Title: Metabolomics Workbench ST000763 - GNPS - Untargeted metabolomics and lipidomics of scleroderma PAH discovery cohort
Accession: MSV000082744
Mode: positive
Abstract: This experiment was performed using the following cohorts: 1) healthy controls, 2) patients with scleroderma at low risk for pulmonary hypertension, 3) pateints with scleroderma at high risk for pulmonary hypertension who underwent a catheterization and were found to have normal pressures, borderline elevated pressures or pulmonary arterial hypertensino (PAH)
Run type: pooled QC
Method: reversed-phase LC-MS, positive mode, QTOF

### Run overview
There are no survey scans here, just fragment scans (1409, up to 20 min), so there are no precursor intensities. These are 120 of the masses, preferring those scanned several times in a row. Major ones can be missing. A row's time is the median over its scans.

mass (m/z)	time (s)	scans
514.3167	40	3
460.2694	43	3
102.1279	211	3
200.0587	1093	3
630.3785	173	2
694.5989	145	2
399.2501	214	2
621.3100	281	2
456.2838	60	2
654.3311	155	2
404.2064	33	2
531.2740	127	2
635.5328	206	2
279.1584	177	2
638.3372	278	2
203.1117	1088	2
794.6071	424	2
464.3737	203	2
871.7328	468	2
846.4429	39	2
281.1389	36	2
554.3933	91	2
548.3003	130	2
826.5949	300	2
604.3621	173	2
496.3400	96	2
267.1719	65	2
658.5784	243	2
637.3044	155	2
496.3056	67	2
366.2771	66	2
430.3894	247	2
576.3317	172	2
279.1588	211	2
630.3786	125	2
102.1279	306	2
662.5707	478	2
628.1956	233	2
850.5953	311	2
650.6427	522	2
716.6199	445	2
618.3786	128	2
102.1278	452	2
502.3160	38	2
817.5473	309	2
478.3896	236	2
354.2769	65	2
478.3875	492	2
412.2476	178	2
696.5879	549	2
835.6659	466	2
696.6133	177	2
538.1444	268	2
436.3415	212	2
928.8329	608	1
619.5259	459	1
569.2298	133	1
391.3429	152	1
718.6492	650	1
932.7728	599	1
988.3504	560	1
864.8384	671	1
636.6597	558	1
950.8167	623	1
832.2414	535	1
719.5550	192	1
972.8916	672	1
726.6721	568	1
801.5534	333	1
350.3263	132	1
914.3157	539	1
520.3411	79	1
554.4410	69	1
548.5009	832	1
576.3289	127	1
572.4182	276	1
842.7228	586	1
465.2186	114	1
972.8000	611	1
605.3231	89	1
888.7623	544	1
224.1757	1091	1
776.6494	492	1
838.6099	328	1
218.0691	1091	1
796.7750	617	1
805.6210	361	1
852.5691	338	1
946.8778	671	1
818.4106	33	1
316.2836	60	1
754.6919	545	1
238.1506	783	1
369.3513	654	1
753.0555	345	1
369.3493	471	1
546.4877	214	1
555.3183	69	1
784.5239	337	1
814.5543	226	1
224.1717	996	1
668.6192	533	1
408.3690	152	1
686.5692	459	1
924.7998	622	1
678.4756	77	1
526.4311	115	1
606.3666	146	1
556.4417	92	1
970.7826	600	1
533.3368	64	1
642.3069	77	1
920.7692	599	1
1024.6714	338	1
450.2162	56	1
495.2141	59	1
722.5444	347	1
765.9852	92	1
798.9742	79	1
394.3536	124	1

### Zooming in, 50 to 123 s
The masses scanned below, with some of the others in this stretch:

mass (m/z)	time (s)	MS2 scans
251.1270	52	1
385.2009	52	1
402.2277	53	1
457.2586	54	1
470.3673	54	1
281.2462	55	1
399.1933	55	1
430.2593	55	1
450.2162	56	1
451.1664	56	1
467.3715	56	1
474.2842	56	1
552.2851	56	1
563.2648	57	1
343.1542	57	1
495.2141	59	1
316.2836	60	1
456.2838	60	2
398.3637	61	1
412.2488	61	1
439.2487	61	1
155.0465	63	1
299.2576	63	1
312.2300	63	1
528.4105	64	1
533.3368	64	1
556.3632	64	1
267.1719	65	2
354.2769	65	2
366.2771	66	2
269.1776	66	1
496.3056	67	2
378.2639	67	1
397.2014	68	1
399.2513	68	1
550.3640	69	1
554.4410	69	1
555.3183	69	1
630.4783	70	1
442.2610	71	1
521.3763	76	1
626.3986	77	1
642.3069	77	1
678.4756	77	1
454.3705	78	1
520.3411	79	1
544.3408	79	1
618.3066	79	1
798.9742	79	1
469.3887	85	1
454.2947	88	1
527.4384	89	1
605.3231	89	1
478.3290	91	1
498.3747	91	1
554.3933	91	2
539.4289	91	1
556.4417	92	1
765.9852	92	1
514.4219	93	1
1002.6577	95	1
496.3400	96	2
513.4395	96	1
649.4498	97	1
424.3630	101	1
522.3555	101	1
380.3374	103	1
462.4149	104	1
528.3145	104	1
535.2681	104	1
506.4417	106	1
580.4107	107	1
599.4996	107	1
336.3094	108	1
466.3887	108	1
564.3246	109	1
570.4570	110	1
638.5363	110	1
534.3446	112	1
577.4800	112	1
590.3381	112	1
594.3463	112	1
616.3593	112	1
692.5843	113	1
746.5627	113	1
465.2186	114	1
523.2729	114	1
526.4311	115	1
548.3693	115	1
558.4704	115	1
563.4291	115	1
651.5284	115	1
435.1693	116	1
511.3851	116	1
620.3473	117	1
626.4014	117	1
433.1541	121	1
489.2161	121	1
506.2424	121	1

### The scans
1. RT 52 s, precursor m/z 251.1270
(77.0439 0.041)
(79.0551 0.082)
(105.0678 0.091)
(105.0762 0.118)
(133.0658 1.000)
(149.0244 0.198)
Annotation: Ion C14H19O4+, likely [M+H]+ of C14H18O4; structure open. Confidence 0.80.
Peak assignments:
  m/z 149.0244 C8H5O3+
  m/z 133.0658 C9H9O+
  m/z 79.0551 C6H7+

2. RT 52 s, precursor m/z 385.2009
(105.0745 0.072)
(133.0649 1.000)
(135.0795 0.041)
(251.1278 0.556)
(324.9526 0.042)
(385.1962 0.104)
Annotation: Ion C23H29O5+, likely [M+H]+ of C23H28O5; structure open. Confidence 0.85.
Peak assignments:
  m/z 251.1278 C14H19O4+
  m/z 133.0649 C9H9O+

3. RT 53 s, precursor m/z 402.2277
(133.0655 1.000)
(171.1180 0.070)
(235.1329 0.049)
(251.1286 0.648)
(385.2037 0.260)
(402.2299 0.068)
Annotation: Comes out with scan 2, and together they fit one molecule, C23H28O5, as [M+H]+ there and [M+NH4]+ here. So this ion is probably C23H32NO5+.
Peak assignments:
  m/z 402.2299 C23H32NO5+ precursor
  m/z 385.2037 C23H29O5+ (NH3 lost)
  m/z 251.1286 C14H19O4+
  m/z 235.1329 C14H19O3+
  m/z 171.1180 C13H15+
  m/z 133.0655 C9H9O+

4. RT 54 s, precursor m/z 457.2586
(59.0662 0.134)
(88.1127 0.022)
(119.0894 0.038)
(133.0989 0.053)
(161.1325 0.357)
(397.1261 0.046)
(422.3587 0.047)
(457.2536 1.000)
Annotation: Low-mass fragments fit 161.1325 C12H17+, 88.1127 C5H14N+.

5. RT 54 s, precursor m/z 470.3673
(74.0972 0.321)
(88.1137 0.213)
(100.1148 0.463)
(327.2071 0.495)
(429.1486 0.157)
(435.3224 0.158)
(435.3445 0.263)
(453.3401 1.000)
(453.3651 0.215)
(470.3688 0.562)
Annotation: Ion formula C23H52NO8+; adduct and structure open. This scan alone may not settle the call.

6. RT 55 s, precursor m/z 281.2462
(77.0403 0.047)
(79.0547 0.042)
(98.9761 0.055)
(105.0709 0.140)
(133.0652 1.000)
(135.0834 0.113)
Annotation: Ion formula C18H33O2+; adduct and structure open. This scan alone may not settle the call.

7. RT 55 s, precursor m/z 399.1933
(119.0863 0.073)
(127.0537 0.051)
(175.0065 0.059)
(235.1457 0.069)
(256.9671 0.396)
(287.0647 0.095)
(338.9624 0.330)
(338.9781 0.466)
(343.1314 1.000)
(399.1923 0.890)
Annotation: Losses from the precursor: C4H8 to 343.1314. Low-mass fragments fit 119.0863 C9H11+.

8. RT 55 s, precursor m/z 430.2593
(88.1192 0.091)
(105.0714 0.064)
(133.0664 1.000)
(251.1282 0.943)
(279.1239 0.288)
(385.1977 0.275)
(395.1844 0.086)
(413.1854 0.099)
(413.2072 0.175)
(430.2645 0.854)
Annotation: Candidate ion formulas, none certain: C25H36NO5+ 0.55. If C25H36NO5+: fragments: 279.1239 C15H19O5+, 251.1282 C14H19O4+, 133.0664 C9H9O+, 105.0714 C8H9+.

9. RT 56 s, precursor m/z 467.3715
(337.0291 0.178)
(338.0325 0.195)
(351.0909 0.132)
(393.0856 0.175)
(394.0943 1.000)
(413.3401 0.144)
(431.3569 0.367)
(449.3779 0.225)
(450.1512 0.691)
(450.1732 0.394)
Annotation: Ion formula probably C28H51O5+. This scan alone may not settle the call.

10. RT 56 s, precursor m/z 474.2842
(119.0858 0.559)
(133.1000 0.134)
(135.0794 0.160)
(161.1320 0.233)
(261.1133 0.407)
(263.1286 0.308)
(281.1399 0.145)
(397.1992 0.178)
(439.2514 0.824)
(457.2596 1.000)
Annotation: Ion formula probably C27H40NO6+. Confidence 0.61.
Peak assignments:
  m/z 457.2596 C27H37O6+ (NH3 lost)
  m/z 439.2514 C27H35O5+ (H2O + NH3 lost)
  m/z 281.1399 C15H21O5+
  m/z 263.1286 C15H19O4+
  m/z 261.1133 C15H17O4+
  m/z 119.0858 C9H11+

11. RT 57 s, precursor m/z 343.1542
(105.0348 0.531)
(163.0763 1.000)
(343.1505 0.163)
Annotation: Tentatively Di(propylene glycol) dibenzoate, CC(COCC(C)OC(=O)c1ccccc1)OC(=O)c1ccccc1 or a related isomer (C20H22O5, [M+H]+). Confidence 0.68.
Structure candidates for C20H22O5 [M+H]+, most likely first:
  Di(propylene glycol) dibenzoate, CC(COCC(C)OC(=O)c1ccccc1)OC(=O)c1ccccc1 0.27
  3-(3-benzoyloxypropoxy)propyl benzoate, O=C(OCCCOCCCOC(=O)c1ccccc1)c1ccccc1 0.17
  2-(2-benzoyloxypropoxy)propyl benzoate, CC(COC(=O)c1ccccc1)OCC(C)OC(=O)c1ccccc1 0.07
  2-(1-benzoyloxypropan-2-yloxy)propyl benzoate, CC(COC(=O)c1ccccc1)OC(C)COC(=O)c1ccccc1 0.05
  other 0.44
Peak assignments:
  m/z 163.0763 C10H11O2+
  m/z 105.0348 C7H5O+

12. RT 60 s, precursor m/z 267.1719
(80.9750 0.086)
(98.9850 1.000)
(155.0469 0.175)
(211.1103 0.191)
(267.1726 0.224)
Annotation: Best structure, with high confidence: Tributyl phosphate, CCCCOP(=O)(OCCCC)OCCCC (C12H27O4P, [M+H]+). Confidence 0.92.
Structure candidates for C12H27O4P [M+H]+, most likely first:
  Tributyl phosphate, CCCCOP(=O)(OCCCC)OCCCC 0.92
  other 0.08
Peak assignments:
  m/z 267.1726 C12H28O4P+ precursor
  m/z 211.1103 C8H20O4P+ (piece *OP(=O)(OCCCC)OCCCC)
  m/z 155.0469 C4H12O4P+
  m/z 98.9850 H4O4P+
  m/z 80.9750 H2O3P+

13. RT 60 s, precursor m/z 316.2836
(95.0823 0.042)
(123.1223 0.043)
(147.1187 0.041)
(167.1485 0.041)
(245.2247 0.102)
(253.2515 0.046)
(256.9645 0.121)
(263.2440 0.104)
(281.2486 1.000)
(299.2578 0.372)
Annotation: Ion C18H38NO3+, likely [M+NH4]+ of C18H34O3; structure open. This scan alone may not settle the call. Confidence 0.82.
Structure candidates for C18H34O3 [M+NH4]+, most likely first:
  12-Oxooctadecanoic acid, CCCCCCC(=O)CCCCCCCCCCC(=O)O 0.09
  9-Oxooctadecanoic acid, CCCCCCCCCC(=O)CCCCCCCC(=O)O 0.08
  10-Oxooctadecanoic acid, CCCCCCCCC(=O)CCCCCCCCC(=O)O 0.07
  8-oxo-octadecanoic acid, CCCCCCCCCCC(=O)CCCCCCC(=O)O 0.03
  other 0.73
Peak assignments:
  m/z 299.2578 C18H35O3+ (NH3 lost)
  m/z 281.2486 C18H33O2+ (H2O + NH3 lost)

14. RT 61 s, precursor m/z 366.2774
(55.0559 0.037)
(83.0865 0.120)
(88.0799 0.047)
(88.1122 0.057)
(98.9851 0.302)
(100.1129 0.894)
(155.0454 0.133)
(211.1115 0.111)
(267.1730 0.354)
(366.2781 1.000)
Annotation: Ion formula probably C18H41NO4P+. Confidence 0.69.
Peak assignments:
  m/z 366.2781 C18H41NO4P+ precursor
  m/z 267.1730 C12H28O4P+ (C6H13N lost)
  m/z 211.1115 C8H20O4P+
  m/z 100.1129 C6H14N+
  m/z 98.9851 H4O4P+
  m/z 88.1122 C5H14N+
  m/z 83.0865 C6H11+

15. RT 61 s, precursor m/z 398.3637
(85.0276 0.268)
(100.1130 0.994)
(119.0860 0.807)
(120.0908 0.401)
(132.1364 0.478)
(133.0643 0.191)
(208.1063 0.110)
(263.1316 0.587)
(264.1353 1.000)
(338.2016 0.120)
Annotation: Ion formula probably C24H48NO3+.

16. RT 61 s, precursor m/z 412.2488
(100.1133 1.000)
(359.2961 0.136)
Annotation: Candidate ion formulas, none certain: C25H34NO4+ 0.37; C22H38NO4S+ 0.11. Low-mass fragments fit 100.1133 C6H14N+.

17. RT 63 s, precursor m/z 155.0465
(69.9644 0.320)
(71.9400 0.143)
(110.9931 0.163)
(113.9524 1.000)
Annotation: Reads as inorganic or metal-containing ion. Confidence 0.80.

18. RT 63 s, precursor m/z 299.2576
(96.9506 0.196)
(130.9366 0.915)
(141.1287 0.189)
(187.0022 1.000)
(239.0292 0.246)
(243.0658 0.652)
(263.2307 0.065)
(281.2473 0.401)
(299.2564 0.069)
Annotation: Appears at about the same time as scan 13, and the two masses fit one molecule, C18H34O3, as [M+NH4]+ there and [M+H]+ here. The ion is then C18H35O3+.

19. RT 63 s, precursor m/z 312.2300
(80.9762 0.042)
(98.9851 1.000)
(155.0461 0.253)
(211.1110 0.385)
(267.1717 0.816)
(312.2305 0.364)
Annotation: Ion C14H35NO4P+, likely [M+NH4]+ of C14H31O4P; structure open. Confidence 0.71.
Structure candidates for C14H31O4P [M+NH4]+, most likely first:
  dibutyl hexyl phosphate, CCCCCCOP(=O)(OCCCC)OCCCC 0.11
  butyl ethyl octyl phosphate, CCCCCCCCOP(=O)(OCC)OCCCC 0.04
  other 0.85
Peak assignments:
  m/z 312.2305 C14H35NO4P+ precursor
  m/z 267.1717 C12H28O4P+ (C2H7N lost)
  m/z 211.1110 C8H20O4P+
  m/z 98.9851 H4O4P+

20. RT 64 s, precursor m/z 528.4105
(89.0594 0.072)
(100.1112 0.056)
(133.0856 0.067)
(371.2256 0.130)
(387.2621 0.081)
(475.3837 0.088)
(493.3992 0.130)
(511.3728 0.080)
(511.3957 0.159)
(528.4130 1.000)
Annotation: Ion formula probably C26H58NO9+. This scan alone may not settle the call.

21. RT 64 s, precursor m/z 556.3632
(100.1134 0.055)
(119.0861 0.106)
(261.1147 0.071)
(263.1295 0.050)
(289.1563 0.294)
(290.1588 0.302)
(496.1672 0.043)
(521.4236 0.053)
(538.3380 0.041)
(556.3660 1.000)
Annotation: Low-mass fragments fit 119.0861 C9H11+, 100.1134 C6H14N+.

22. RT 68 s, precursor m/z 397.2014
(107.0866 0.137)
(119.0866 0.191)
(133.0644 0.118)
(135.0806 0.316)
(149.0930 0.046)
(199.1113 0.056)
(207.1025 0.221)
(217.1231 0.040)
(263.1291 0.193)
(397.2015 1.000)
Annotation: Ion formula probably C24H29O5+. Confidence 0.58.
Structure candidates for C24H30O6 [M+H-H2O]+, most likely first:
  Dimethyldibenzylidene sorbitol, Cc1ccc(C2OC3COC(c4ccc(C)c(C)c4)OC3C(C(O)CO)O2)cc1C 0.10
  Cc1cc(C)cc(C2OC3COC(c4cc(C)cc(C)c4)OC3C(C(O)CO)O2)c1 0.03
  other 0.87
Peak assignments:
  m/z 397.2015 C24H29O5+ precursor
  m/z 263.1291 C15H19O4+
  m/z 217.1231 C14H17O2+
  m/z 207.1025 C12H15O3+
  m/z 199.1113 C14H15O+
  m/z 135.0806 C9H11O+
  m/z 133.0644 C9H9O+
  m/z 119.0866 C9H11+
  m/z 107.0866 C8H11+

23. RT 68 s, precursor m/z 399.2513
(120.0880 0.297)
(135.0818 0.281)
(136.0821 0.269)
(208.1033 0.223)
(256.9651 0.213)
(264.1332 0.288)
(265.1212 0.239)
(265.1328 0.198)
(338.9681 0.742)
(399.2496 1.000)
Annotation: Ion formula probably C18H40O7P+. This scan alone may not settle the call.

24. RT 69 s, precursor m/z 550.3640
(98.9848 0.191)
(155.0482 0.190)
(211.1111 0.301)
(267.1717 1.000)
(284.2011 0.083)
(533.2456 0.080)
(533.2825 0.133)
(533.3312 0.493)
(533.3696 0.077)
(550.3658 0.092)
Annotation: Elutes with scan 12, and the two masses fit one molecule, C12H27O4P, as [M+H]+ there and [2M+NH4]+ here. The ion is then C24H58NO8P2+.
Peak assignments:
  m/z 550.3658 C24H58NO8P2+ precursor
  m/z 267.1717 C12H28O4P+
  m/z 211.1111 C8H20O4P+
  m/z 155.0482 C4H12O4P+
  m/z 98.9848 H4O4P+

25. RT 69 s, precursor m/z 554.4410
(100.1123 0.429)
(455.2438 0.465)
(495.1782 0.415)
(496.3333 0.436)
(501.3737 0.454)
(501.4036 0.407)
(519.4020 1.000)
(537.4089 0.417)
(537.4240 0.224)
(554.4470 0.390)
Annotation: Ion formula probably C32H60NO6+. This scan alone may not settle the call.

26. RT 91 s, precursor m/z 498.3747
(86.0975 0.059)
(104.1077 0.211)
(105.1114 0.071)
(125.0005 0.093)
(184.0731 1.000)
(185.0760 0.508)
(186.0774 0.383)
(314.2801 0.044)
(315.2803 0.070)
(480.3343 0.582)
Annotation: Low-mass fragments fit 104.1077 C5H14NO+, 86.0975 C5H12N+.

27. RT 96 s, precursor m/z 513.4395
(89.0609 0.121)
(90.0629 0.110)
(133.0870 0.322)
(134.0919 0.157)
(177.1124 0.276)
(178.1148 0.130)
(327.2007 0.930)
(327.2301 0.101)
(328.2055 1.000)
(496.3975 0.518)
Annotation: Low-mass fragments fit 133.0870 C6H13O3+, 89.0609 C4H9O2+.

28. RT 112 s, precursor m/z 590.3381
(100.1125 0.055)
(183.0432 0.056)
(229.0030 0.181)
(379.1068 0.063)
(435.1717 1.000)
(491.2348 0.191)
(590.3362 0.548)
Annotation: Candidate ion formulas, none certain: C29H54NO7P2+ 0.10. Low-mass fragments fit 100.1125 C6H14N+.

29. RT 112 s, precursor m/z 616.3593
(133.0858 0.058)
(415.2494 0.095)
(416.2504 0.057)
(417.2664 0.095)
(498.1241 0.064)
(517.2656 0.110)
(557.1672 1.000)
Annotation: Ion formula C29H56NNaO9P+; adduct and structure open. This ion alone may not settle the call.

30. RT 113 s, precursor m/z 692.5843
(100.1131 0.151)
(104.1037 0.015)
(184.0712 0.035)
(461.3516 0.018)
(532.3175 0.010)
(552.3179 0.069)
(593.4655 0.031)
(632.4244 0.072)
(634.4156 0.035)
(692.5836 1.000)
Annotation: Low-mass fragments fit 100.1131 C6H14N+.

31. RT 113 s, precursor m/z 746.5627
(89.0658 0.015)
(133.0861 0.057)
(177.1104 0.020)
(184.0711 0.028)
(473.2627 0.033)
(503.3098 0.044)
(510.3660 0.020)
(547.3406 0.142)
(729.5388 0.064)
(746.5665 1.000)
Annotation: Ion formula probably C37H80NO13+. This scan alone may not settle the call.

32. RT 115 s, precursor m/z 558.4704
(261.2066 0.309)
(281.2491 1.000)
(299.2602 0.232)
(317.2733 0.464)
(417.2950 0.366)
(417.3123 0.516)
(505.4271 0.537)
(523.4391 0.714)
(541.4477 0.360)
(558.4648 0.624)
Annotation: Candidate ion formulas, none certain: C32H64NO6+ 0.80. If right, neutral C32H60O6, [M+NH4]+. If C32H64NO6+: assigned ions: 541.4477 C32H61O6+, 523.4391 C32H59O5+, 505.4271 C32H57O4+, 299.2602 C18H35O3+, 281.2491 C18H33O2+, 261.2066 C14H29O4+. Losses from the precursor: NH3 to 541.4477.

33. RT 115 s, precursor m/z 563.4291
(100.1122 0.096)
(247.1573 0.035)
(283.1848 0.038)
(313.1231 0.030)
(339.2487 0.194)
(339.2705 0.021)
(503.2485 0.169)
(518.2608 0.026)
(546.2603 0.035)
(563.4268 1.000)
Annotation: Ion formula probably C32H60NaO6+. This ion alone may not settle the call.

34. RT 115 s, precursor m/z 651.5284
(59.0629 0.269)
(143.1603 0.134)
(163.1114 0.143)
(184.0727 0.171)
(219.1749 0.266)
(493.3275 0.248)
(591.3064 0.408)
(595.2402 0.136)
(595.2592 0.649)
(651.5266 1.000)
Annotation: Ion formula C38H71N2O6+; adduct and structure open. This ion alone may not settle the call.

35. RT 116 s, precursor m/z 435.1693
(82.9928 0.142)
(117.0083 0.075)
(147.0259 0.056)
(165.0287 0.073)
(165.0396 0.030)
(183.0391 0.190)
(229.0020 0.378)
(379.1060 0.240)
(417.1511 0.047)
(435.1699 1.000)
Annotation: Ion C19H33O7P2+, likely [M+H]+ of C19H32O7P2; structure open. This scan alone may not settle the call. Confidence 0.76.
Structure candidates for C19H32O7P2 [M+H]+, most likely first:
  CC(C)(C)c1ccc(OP2OCC(CO)(COP(O)O)CO2)c(C(C)(C)C)c1 (in silico) 0.13
  other 0.87
Peak assignments:
  m/z 435.1699 C19H33O7P2+ precursor
  m/z 379.1060 C15H25O7P2+ (C4H8 lost)
  m/z 229.0020 C5H11O6P2+

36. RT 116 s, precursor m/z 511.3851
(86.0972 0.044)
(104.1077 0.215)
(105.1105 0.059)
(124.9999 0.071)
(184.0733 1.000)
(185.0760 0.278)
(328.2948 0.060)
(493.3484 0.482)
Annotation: Ion C25H56N2O6P+, likely [M+NH4]+ of C25H52NO6P; structure open. Confidence 0.75.
Peak assignments:
  m/z 184.0733 C5H15NO4P+
  m/z 124.9999 C2H6O4P+
  m/z 104.1077 C5H14NO+
  m/z 86.0972 C5H12N+

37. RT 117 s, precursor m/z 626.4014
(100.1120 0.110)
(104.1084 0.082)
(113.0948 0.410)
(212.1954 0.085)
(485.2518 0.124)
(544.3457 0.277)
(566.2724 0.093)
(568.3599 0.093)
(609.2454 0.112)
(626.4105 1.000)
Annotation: Low-mass fragments fit 104.1084 C5H14NO+, 100.1120 C6H14N+.

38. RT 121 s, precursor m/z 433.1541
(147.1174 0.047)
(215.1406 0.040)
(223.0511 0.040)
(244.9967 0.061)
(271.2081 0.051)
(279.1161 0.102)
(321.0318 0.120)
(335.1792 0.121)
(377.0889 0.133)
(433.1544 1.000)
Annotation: Losses from the precursor: H3PO4 to 335.1792. Low-mass fragments fit 147.1174 C11H15+.

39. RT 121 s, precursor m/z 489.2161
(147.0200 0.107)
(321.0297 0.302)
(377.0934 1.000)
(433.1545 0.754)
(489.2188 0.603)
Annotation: Ion formula probably C23H39O7P2+. This ion alone may not settle the call. Confidence 0.80.
Peak assignments:
  m/z 489.2188 C23H39O7P2+ precursor
  m/z 433.1545 C19H31O7P2+ (C4H8 lost)
  m/z 377.0934 C15H23O7P2+
  m/z 321.0297 C11H15O7P2+

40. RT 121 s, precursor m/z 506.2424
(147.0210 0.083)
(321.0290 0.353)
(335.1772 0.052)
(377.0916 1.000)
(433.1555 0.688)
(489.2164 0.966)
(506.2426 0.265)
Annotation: Ion C23H42NO7P2+, likely [M+NH4]+ of C23H38O7P2; structure open. Confidence 0.81.
Structure candidates for C23H38O7P2 [M+NH4]+, most likely first:
  CC(C)(C)c1cc(C(C)(C)C)c(OP2OCC3(CO2)COP(=O)(O)OC3)c(C(C)(C)C)c1 (in silico) 0.18
  other 0.82
Peak assignments:
  m/z 506.2426 C23H42NO7P2+ precursor
  m/z 489.2164 C23H39O7P2+ (NH3 lost)
  m/z 433.1555 C19H31O7P2+ (C4H11N lost)
  m/z 377.0916 C15H23O7P2+
  m/z 321.0290 C11H15O7P2+
  m/z 147.0210 C5H8O3P+

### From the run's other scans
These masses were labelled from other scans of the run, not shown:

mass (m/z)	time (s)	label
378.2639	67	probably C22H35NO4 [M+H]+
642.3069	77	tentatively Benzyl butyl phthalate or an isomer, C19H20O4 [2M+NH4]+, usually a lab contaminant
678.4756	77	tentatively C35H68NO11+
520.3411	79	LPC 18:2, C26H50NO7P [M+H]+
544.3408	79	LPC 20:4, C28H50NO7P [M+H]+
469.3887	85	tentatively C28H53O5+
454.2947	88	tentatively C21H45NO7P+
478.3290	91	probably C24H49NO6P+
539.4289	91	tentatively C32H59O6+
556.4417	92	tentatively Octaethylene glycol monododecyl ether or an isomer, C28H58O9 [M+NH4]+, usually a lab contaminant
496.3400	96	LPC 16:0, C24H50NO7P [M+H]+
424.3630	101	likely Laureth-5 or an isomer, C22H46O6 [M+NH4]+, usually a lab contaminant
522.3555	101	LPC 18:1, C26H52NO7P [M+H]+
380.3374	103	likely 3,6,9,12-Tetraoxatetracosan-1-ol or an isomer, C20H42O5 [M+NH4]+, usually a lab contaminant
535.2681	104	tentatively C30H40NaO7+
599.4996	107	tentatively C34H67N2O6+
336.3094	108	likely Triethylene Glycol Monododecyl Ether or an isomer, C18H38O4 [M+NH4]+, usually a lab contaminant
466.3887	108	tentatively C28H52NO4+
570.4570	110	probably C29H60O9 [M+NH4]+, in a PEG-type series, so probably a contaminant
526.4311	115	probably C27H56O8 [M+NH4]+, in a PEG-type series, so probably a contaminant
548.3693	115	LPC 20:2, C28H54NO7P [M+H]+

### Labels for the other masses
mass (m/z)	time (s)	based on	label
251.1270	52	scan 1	probably C14H18O4 [M+H]+
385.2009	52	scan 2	probably C23H28O5 [M+H]+
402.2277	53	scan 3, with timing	probably [M+NH4]+ of the molecule that gives 385.2009 (C23H28O5)
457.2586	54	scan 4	unlabelled
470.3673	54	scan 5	probably C23H52NO8+
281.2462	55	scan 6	probably C18H33O2+
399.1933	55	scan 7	unlabelled
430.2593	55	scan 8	unlabelled
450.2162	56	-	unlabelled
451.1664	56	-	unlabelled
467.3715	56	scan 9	tentatively C28H51O5+
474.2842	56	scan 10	tentatively C27H40NO6+
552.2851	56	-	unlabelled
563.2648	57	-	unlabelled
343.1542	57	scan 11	tentatively Di(propylene glycol) dibenzoate or an isomer, C20H22O5 [M+H]+, usually a lab contaminant
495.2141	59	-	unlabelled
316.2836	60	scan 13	probably C18H34O3 [M+NH4]+
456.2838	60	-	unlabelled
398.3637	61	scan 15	tentatively C24H48NO3+
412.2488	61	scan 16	unlabelled
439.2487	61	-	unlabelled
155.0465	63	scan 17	probably an inorganic or metal-containing ion
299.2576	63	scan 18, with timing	probably [M+H]+ of the molecule that gives 316.2836 (C18H34O3)
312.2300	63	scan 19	probably C14H31O4P [M+NH4]+
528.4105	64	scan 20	tentatively C26H58NO9+
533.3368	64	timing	probably [2M+H]+ of the molecule that gives 267.1719 (Tributyl phosphate), usually a lab contaminant
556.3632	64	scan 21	unlabelled
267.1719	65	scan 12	Tributyl phosphate, C12H27O4P [M+H]+, usually a lab contaminant
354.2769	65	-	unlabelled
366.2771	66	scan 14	tentatively C18H41NO4P+
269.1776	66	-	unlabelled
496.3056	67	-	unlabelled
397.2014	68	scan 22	tentatively C24H29O5+
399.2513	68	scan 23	tentatively C18H40O7P+
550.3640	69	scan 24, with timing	probably [2M+NH4]+ of the molecule that gives 267.1719 (Tributyl phosphate), usually a lab contaminant
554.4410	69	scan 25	tentatively C32H60NO6+
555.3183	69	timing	probably [2M+Na]+ of the molecule that gives 267.1719 (Tributyl phosphate), usually a lab contaminant
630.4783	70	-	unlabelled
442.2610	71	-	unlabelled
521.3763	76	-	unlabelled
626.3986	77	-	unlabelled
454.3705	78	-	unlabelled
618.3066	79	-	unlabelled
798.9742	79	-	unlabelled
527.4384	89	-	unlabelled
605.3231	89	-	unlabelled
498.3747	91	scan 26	unlabelled
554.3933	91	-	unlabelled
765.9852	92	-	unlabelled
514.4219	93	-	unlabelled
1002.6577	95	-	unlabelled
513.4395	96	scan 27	unlabelled
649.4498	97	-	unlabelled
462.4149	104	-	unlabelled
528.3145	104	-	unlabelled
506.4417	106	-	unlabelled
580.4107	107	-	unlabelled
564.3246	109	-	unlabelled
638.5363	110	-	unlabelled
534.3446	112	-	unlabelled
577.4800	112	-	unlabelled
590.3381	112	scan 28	unlabelled
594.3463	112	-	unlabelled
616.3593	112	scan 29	probably C29H56NNaO9P+
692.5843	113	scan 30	unlabelled
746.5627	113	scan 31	tentatively C37H80NO13+
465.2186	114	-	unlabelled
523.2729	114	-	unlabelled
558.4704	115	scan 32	unlabelled
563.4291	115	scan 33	tentatively C32H60NaO6+
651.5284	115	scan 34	probably C38H71N2O6+
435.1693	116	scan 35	probably C19H32O7P2 [M+H]+
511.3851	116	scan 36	probably C25H52NO6P [M+NH4]+
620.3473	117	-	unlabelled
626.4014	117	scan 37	unlabelled
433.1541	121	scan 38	unlabelled
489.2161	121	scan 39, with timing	probably [M+H]+ of the molecule that gives 506.2424 (C23H38O7P2)
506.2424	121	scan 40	probably C23H38O7P2 [M+NH4]+

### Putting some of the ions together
- At 52 s, 2 masses probably come from one molecule, C23H28O5: 385.2009 [M+H]+ and 402.2277 [M+NH4]+.
- At 60 s, 2 masses probably come from one molecule, C18H34O3: 316.2836 [M+NH4]+ and 299.2576 [M+H]+.
- At 65 s, 4 masses probably come from one molecule, Tributyl phosphate (C12H27O4P), usually a lab contaminant: 267.1719 [M+H]+, 533.3368 [2M+H]+, 555.3183 [2M+Na]+ and 550.3640 [2M+NH4]+.
- At 121 s, 2 masses probably come from one molecule, C23H38O7P2: 506.2424 [M+NH4]+ and 489.2161 [M+H]+.